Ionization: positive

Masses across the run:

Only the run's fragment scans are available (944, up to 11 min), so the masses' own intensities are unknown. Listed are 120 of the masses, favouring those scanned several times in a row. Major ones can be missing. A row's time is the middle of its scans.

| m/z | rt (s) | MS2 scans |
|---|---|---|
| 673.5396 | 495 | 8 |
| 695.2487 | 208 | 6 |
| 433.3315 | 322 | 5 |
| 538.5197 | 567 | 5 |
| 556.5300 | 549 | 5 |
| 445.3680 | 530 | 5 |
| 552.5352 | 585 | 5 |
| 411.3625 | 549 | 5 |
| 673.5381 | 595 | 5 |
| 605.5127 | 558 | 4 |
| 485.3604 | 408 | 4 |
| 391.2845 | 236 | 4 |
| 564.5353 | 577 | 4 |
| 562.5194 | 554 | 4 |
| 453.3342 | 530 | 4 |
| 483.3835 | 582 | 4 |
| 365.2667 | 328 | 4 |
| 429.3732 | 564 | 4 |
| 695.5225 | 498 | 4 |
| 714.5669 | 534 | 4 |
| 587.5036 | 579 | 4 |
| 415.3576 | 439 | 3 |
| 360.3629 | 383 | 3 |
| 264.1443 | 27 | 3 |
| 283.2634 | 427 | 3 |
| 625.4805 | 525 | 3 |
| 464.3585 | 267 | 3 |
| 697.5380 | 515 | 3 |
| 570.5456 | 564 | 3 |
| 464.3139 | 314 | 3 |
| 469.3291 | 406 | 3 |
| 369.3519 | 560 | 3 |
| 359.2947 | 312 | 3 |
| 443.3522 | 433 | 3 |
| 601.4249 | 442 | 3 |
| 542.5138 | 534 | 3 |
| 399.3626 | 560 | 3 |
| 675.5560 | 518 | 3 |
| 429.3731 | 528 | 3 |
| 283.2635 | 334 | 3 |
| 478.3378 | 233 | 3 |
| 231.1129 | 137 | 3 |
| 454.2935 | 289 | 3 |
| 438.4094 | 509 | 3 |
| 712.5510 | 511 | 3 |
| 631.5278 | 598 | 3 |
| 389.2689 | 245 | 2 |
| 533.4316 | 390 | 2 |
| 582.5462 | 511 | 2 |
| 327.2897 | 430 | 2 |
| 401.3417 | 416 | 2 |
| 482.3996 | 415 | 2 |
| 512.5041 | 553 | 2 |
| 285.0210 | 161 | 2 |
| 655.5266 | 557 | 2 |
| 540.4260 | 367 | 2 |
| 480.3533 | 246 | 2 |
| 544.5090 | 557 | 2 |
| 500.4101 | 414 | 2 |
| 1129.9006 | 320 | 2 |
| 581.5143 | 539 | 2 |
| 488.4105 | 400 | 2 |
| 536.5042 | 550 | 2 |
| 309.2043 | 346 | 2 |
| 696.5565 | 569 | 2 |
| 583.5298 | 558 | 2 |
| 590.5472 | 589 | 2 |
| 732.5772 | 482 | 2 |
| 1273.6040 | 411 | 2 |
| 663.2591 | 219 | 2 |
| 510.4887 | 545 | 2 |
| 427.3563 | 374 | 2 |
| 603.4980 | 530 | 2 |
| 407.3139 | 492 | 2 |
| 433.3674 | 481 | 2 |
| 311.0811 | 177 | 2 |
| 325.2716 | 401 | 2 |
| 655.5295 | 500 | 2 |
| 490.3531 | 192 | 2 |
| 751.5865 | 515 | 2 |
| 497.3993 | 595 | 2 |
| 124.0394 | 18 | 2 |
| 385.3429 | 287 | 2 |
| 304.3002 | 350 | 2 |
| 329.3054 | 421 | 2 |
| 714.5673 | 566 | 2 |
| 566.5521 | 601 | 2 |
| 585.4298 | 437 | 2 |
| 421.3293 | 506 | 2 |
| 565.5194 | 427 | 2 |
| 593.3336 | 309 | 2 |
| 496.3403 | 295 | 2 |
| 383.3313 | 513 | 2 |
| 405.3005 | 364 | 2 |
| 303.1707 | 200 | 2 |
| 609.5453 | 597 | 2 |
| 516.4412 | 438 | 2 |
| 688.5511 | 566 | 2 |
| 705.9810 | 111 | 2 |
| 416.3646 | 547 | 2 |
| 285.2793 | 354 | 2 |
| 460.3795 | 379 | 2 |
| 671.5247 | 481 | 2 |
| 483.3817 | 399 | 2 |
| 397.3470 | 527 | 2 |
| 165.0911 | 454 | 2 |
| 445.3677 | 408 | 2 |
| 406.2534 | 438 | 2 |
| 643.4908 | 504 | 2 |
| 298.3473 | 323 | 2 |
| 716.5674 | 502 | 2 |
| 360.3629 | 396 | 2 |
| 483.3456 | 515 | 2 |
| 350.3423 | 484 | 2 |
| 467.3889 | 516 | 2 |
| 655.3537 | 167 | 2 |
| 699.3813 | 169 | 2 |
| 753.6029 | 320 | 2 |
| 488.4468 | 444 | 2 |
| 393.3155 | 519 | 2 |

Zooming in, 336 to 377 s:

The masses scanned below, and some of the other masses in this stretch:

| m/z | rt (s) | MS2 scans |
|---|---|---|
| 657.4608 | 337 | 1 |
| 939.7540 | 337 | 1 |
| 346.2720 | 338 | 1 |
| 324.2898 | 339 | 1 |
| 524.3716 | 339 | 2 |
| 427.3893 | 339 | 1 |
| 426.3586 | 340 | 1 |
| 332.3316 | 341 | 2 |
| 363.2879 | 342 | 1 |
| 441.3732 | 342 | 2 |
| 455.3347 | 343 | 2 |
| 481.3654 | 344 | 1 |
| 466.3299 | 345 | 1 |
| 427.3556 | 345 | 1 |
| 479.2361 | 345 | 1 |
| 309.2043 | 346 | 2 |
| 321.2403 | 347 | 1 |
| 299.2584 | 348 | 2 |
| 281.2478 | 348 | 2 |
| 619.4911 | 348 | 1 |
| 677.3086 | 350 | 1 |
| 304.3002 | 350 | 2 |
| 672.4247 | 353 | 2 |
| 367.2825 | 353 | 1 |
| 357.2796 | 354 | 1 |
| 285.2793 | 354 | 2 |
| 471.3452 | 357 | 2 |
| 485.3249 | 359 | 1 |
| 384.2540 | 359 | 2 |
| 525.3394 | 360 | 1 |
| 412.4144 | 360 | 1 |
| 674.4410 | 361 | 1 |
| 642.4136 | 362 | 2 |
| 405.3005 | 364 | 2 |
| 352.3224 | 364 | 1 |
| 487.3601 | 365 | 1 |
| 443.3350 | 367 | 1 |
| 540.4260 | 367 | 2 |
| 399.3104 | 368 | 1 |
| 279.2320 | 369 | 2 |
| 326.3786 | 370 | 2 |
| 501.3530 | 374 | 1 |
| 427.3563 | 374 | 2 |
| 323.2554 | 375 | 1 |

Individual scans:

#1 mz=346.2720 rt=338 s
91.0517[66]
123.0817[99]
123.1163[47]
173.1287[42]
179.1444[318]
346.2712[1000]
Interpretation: Composition C20H37NNaO2+; not identified further. Another ion of the same compound would help confirm this.

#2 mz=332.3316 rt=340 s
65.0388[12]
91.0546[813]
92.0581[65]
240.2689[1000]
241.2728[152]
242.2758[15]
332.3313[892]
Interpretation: Composition C23H42N+; not identified further.
Peak formulas, by exact mass:
  91.0546: C7H7+
  240.2689: C16H34N+ (loss of C7H8)
  332.3313: precursor

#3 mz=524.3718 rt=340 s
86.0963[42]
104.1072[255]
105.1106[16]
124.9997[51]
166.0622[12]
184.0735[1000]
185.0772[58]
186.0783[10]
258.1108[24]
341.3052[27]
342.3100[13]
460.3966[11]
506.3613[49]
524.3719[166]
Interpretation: Fragments are those of a lysophosphatidylcholine. Mass fits LPC 18:0, C26H54NO7P, as [M+H]+. The spectrum gives chain length, not branching or attachment site.
Peak formulas, by exact mass:
  86.0963: C5H12N+
  104.1072: C5H14NO+
  124.9997: C2H6O4P+
  184.0735: C5H15NO4P+
  506.3613: C26H53NO6P+ (loss of H2O)
  524.3719: precursor

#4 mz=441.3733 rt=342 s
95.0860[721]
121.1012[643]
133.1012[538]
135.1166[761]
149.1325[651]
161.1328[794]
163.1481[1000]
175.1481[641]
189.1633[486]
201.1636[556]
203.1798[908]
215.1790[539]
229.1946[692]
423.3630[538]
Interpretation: Putatively Soyaspongenol C (C30H48O2, [M+H]+): CC1(C)C=CC2(C)CCC3(C)C(=CCC4C5(C)CCC(O)C(C)(CO)C5CCC43C)C2C1.
Peak formulas, by exact mass:
  95.0860: C7H11+
  121.1012: C9H13+
  133.1012: C10H13+
  135.1166: C10H15+
  149.1325: C11H17+
  161.1328: C12H17+
  163.1481: C12H19+
  175.1481: C13H19+
  189.1633: C14H21+
  201.1636: C15H21+
  203.1798: C15H23+
  215.1790: C16H23+
  229.1946: C17H25+
  423.3630: C30H47O+ (loss of H2O)

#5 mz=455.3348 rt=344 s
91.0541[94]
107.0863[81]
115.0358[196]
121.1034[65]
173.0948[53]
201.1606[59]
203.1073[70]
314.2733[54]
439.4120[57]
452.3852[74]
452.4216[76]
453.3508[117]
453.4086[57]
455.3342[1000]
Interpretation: Composition C24H48NaO6+; not identified further. This scan alone may not settle the call.

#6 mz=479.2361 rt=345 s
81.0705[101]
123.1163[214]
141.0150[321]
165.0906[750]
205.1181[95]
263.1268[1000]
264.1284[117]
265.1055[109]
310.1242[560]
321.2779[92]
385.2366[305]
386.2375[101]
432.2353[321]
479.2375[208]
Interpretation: Composition C22H36N2NaO8+; not identified further. This scan alone may not settle the call.

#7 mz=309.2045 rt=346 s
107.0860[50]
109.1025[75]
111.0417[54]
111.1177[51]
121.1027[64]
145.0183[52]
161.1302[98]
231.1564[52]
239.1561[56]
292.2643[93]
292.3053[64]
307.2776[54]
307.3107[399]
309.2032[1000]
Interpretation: Tentative composition C16H30NaO4+. This scan alone may not settle the call.

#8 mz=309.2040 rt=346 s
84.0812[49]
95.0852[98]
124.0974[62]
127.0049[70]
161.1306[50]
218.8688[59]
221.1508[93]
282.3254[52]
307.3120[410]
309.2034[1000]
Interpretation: Low-mass fragments fit 95.0852 C7H11+, 84.0812 C5H10N+. No formula scored well. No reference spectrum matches.

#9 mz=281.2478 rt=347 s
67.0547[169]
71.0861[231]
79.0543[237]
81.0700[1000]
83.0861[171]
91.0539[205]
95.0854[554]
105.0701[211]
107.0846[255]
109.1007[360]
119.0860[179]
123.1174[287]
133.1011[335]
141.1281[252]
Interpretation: Tentatively the lipid FA 18:1;O (C18H34O3, [M+H-H2O]+).
Peak formulas, by exact mass:
  67.0547: C5H7+
  71.0861: C5H11+
  79.0543: C6H7+
  81.0700: C6H9+
  83.0861: C6H11+
  91.0539: C7H7+
  95.0854: C7H11+
  105.0701: C8H9+
  107.0846: C8H11+
  109.1007: C8H13+
  119.0860: C9H11+
  123.1174: C9H15+
  133.1011: C10H13+
  141.1281: C9H17O+

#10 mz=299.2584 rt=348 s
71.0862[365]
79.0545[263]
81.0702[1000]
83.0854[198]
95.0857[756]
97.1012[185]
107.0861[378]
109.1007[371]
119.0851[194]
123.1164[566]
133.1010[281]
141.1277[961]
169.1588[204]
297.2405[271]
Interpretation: Comes out with scan 9, and together they fit one molecule, C18H34O3, as [M+H-H2O]+ there and [M+H]+ here. Without that clue: [M+H]+ of C18H34O3; best candidate, uncertain: 10-Oxooctadecanoic acid, CCCCCCCCC(=O)CCCCCCCCC(=O)O.
Ranked candidates for C18H34O3 [M+H]+:
  10-Oxooctadecanoic acid, CCCCCCCCC(=O)CCCCCCCCC(=O)O 65%
  none of these 35%
Peak formulas, by exact mass:
  71.0862: C5H11+
  79.0545: C6H7+
  81.0702: C6H9+
  83.0854: C6H11+
  95.0857: C7H11+
  97.1012: C7H13+
  107.0861: C8H11+
  109.1007: C8H13+
  119.0851: C9H11+
  123.1164: C9H15+
  133.1010: C10H13+
  141.1277: C9H17O+
  169.1588: C11H21O+

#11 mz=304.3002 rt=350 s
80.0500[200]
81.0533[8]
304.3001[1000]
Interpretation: Cetylpyridinium, CCCCCCCCCCCCCCCC[n+]1ccccc1 or a close isomer (C21H38N, [M]+).
Peak formulas, by exact mass:
  80.0500: C5H6N+
  304.3001: precursor

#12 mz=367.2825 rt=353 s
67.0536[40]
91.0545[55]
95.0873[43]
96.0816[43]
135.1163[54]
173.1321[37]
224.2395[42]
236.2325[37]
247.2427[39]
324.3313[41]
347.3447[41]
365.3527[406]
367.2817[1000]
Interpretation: Low-mass fragments fit 91.0545 C7H7+. No formula scored well. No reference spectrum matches.

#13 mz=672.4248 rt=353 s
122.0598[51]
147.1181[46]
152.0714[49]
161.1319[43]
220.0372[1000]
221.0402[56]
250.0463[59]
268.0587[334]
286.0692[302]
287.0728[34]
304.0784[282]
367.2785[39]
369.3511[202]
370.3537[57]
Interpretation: Tentative composition C35H63NO9P+.
Peak formulas, by exact mass:
  122.0598: C7H8NO+
  152.0714: C8H10NO2+
  161.1319: C12H17+
  220.0372: C7H11NO5P+
  268.0587: C8H15NO7P+
  286.0692: C8H17NO8P+
  304.0784: C8H19NO9P+
  369.3511: C27H45+

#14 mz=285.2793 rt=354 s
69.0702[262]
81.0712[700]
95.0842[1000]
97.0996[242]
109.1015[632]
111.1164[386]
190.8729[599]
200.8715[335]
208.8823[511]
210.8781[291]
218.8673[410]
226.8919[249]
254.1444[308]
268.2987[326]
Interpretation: Tentative composition C18H37O2+.

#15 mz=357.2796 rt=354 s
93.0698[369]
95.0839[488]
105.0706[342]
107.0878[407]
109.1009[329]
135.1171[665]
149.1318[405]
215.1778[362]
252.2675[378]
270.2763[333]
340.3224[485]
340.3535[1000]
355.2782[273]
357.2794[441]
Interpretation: Tentative composition C24H37O2+. Some main peaks are unassigned, so the spectrum may be mixed.

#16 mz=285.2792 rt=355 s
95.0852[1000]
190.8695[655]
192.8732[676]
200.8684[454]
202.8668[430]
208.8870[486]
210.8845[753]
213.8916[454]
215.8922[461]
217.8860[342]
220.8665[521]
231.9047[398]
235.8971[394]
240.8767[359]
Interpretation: Tentative composition C18H37O2+.

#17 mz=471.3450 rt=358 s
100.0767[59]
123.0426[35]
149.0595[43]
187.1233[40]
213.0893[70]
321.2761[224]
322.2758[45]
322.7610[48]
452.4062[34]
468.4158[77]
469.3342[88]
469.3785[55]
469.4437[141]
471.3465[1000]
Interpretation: Tentative composition C28H48NaO4+. This scan alone may not settle the call.

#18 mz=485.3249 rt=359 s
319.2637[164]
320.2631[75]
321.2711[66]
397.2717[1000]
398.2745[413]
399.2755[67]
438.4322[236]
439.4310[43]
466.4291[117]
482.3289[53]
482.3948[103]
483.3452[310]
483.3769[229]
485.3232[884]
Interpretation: Tentative composition C28H46NaO5+. This scan alone may not settle the call.

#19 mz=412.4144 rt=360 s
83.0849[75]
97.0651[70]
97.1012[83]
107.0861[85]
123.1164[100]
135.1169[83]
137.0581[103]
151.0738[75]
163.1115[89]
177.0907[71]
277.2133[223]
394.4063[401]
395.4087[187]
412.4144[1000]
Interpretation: Low-mass fragments fit 163.1115 C11H15O+, 135.1169 C10H15+, 97.1012 C7H13+, 97.0651 C6H9O+. No formula scored well. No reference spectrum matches.

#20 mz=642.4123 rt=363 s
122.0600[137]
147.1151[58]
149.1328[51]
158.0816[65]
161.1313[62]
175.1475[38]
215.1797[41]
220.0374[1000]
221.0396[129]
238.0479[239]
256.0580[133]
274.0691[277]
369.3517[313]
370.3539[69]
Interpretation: Low-mass fragments fit 158.0816 C7H12NO3+, 149.1328 C11H17+, 122.0600 C7H8NO+. No formula scored well. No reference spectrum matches.

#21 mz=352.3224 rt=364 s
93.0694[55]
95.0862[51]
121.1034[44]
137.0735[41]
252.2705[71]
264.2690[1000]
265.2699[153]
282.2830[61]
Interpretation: Likely the lipid Cer 22:1;O2 (C22H43NO3, [M+H-H2O]+).
Peak formulas, by exact mass:
  93.0694: C7H9+
  95.0862: C7H11+
  264.2690: C18H34N+ (loss of C4H8O2)

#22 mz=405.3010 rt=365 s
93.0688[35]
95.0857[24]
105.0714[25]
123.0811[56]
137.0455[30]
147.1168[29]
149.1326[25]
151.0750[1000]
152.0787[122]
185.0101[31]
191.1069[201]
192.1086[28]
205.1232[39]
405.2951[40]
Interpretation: [M+H]+ of C25H40O4; a weak lead is 11'-Carboxy-gamma-chromanol, Cc1c(O)cc2c(c1C)OC(C)(CCCC(C)CCCC(C)CCC(=O)O)CC2 or something close to it.
Peak formulas, by exact mass:
  123.0811: C8H11O+
  151.0750: C9H11O2+
  191.1069: C12H15O2+

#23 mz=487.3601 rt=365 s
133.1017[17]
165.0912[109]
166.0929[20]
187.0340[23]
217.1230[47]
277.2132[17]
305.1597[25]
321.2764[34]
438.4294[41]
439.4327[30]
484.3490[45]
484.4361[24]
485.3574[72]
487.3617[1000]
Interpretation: Low-mass fragments fit 165.0912 C10H13O2+. No formula scored well. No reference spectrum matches.

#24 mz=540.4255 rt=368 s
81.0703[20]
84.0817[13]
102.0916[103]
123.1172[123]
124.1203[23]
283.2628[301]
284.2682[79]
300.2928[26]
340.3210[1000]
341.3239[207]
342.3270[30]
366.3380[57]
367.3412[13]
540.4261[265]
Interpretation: Likely formula C31H57NO6 ([M+H]+, ion C31H58NO6+). Likely class: Fatty Acyls.
Ranked candidates for C31H57NO6 [M+H]+:
  CCCCCCCCCCCCCCCC(=O)OCCN1C(C)(C)CC(OC(=O)CCC(=O)O)CC1(C)C (in silico) 23%
  none of these 77%
Peak formulas, by exact mass:
  102.0916: C5H12NO+
  123.1172: C9H15+
  283.2628: C18H35O2+
  340.3210: C21H42NO2+
  540.4261: precursor

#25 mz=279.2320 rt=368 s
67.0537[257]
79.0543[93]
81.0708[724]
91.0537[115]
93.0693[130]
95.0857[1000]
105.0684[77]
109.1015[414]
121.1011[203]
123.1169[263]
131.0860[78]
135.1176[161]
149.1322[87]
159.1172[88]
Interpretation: Likely the lipid FA 18:3 (C18H30O2, [M+H]+).
Peak formulas, by exact mass:
  67.0537: C5H7+
  79.0543: C6H7+
  81.0708: C6H9+
  91.0537: C7H7+
  93.0693: C7H9+
  95.0857: C7H11+
  109.1015: C8H13+
  121.1011: C9H13+
  123.1169: C9H15+
  131.0860: C10H11+
  135.1176: C10H15+
  149.1322: C11H17+

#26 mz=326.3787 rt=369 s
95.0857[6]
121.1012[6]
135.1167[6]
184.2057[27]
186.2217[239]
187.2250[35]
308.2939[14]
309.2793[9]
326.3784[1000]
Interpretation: Didecyl-dimethylammonium, CCCCCCCCCC[N+](C)(C)CCCCCCCCCC or a close isomer (C22H48N, [M]+). Likely class: Organonitrogen compounds.
Peak formulas, by exact mass:
  184.2057: C12H26N+
  186.2217: C12H28N+
  326.3784: precursor

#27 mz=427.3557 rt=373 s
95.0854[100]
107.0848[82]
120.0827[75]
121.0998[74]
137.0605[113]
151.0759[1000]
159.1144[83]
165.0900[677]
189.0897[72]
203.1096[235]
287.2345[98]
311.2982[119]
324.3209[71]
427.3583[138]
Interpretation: Low-mass fragments fit 151.0759 C9H11O2+, 95.0854 C7H11+. No formula scored well. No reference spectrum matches.

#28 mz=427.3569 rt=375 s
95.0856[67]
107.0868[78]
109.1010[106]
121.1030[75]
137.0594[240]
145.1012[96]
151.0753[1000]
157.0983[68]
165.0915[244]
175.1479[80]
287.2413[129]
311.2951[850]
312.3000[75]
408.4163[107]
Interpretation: Tentative composition C29H47O2+. Another ion of the same compound would help confirm this.
Peak formulas, by exact mass:
  95.0856: C7H11+
  109.1010: C8H13+
  137.0594: C8H9O2+
  145.1012: C11H13+
  151.0753: C9H11O2+
  165.0915: C10H13O2+
  175.1479: C13H19+
  311.2951: C20H39O2+

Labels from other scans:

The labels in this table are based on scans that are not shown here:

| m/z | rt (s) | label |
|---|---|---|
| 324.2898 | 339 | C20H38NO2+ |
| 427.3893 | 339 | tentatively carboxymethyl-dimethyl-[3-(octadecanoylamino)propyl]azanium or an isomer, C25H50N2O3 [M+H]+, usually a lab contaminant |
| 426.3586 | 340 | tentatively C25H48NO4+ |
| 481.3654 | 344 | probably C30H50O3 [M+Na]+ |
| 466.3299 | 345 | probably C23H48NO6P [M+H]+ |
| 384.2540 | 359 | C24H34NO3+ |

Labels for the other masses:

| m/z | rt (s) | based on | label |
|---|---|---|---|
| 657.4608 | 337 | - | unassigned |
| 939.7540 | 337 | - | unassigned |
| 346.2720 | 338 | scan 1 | probably C20H37NNaO2+ |
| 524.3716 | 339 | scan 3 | LPC 18:0, C26H54NO7P [M+H]+ |
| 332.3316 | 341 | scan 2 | C23H42N+ |
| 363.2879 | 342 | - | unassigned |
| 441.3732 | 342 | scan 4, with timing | putatively Soyaspongenol C, C30H48O2 [M+H]+, though it may just be [M+H-H2O]+ of the molecule that gives 481.3654 (C30H50O3) |
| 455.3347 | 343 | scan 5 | probably C24H48NaO6+ |
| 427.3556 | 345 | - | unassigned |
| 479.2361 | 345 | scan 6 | probably C22H36N2NaO8+ |
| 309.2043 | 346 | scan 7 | tentatively C16H30NaO4+ |
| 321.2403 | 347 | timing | probably [M+Na]+ of the molecule that gives 299.2584 (tentatively 10-Oxooctadecanoic acid) |
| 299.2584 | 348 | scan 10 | tentatively 10-Oxooctadecanoic acid, C18H34O3 [M+H]+ |
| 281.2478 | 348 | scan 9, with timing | probably [M+H-H2O]+ of the molecule that gives 299.2584 (tentatively 10-Oxooctadecanoic acid) |
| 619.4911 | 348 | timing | probably [2M+Na]+ of the molecule that gives 299.2584 (tentatively 10-Oxooctadecanoic acid) |
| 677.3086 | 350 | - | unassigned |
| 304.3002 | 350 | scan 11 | Cetylpyridinium or an isomer, C21H38N [M]+, usually a lab contaminant |
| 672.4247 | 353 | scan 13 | tentatively C35H63NO9P+ |
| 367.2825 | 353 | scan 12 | unassigned |
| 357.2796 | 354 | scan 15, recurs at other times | tentatively C24H37O2+ (the spectrum may be mixed) (perhaps background, or a peak's tail) |
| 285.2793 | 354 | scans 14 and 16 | tentatively C18H37O2+ |
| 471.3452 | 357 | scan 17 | tentatively C28H48NaO4+ |
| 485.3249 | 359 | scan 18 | tentatively C28H46NaO5+ |
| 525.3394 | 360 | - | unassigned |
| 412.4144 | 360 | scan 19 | unassigned |
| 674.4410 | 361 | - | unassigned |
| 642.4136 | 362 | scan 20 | unassigned |
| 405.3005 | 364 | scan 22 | tentatively 11'-Carboxy-gamma-chromanol or an isomer, C25H40O4 [M+H]+ |
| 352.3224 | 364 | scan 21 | likely Cer 22:1;O2, C22H43NO3 [M+H-H2O]+ |
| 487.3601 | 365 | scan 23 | unassigned |
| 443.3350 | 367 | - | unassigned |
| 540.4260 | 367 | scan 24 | probably C31H57NO6 [M+H]+ |
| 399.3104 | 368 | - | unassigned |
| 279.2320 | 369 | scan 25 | likely FA 18:3, C18H30O2 [M+H]+ |
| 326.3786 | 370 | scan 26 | Didecyl-dimethylammonium or an isomer, C22H48N [M]+, usually a lab contaminant |
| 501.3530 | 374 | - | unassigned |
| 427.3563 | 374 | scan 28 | tentatively C29H47O2+ |
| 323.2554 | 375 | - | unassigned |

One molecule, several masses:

- At 348 s, 4 masses probably come from one molecule, tentatively 10-Oxooctadecanoic acid (C18H34O3): 299.2584 [M+H]+, 321.2403 [M+Na]+, 281.2478 [M+H-H2O]+ and 619.4911 [2M+Na]+.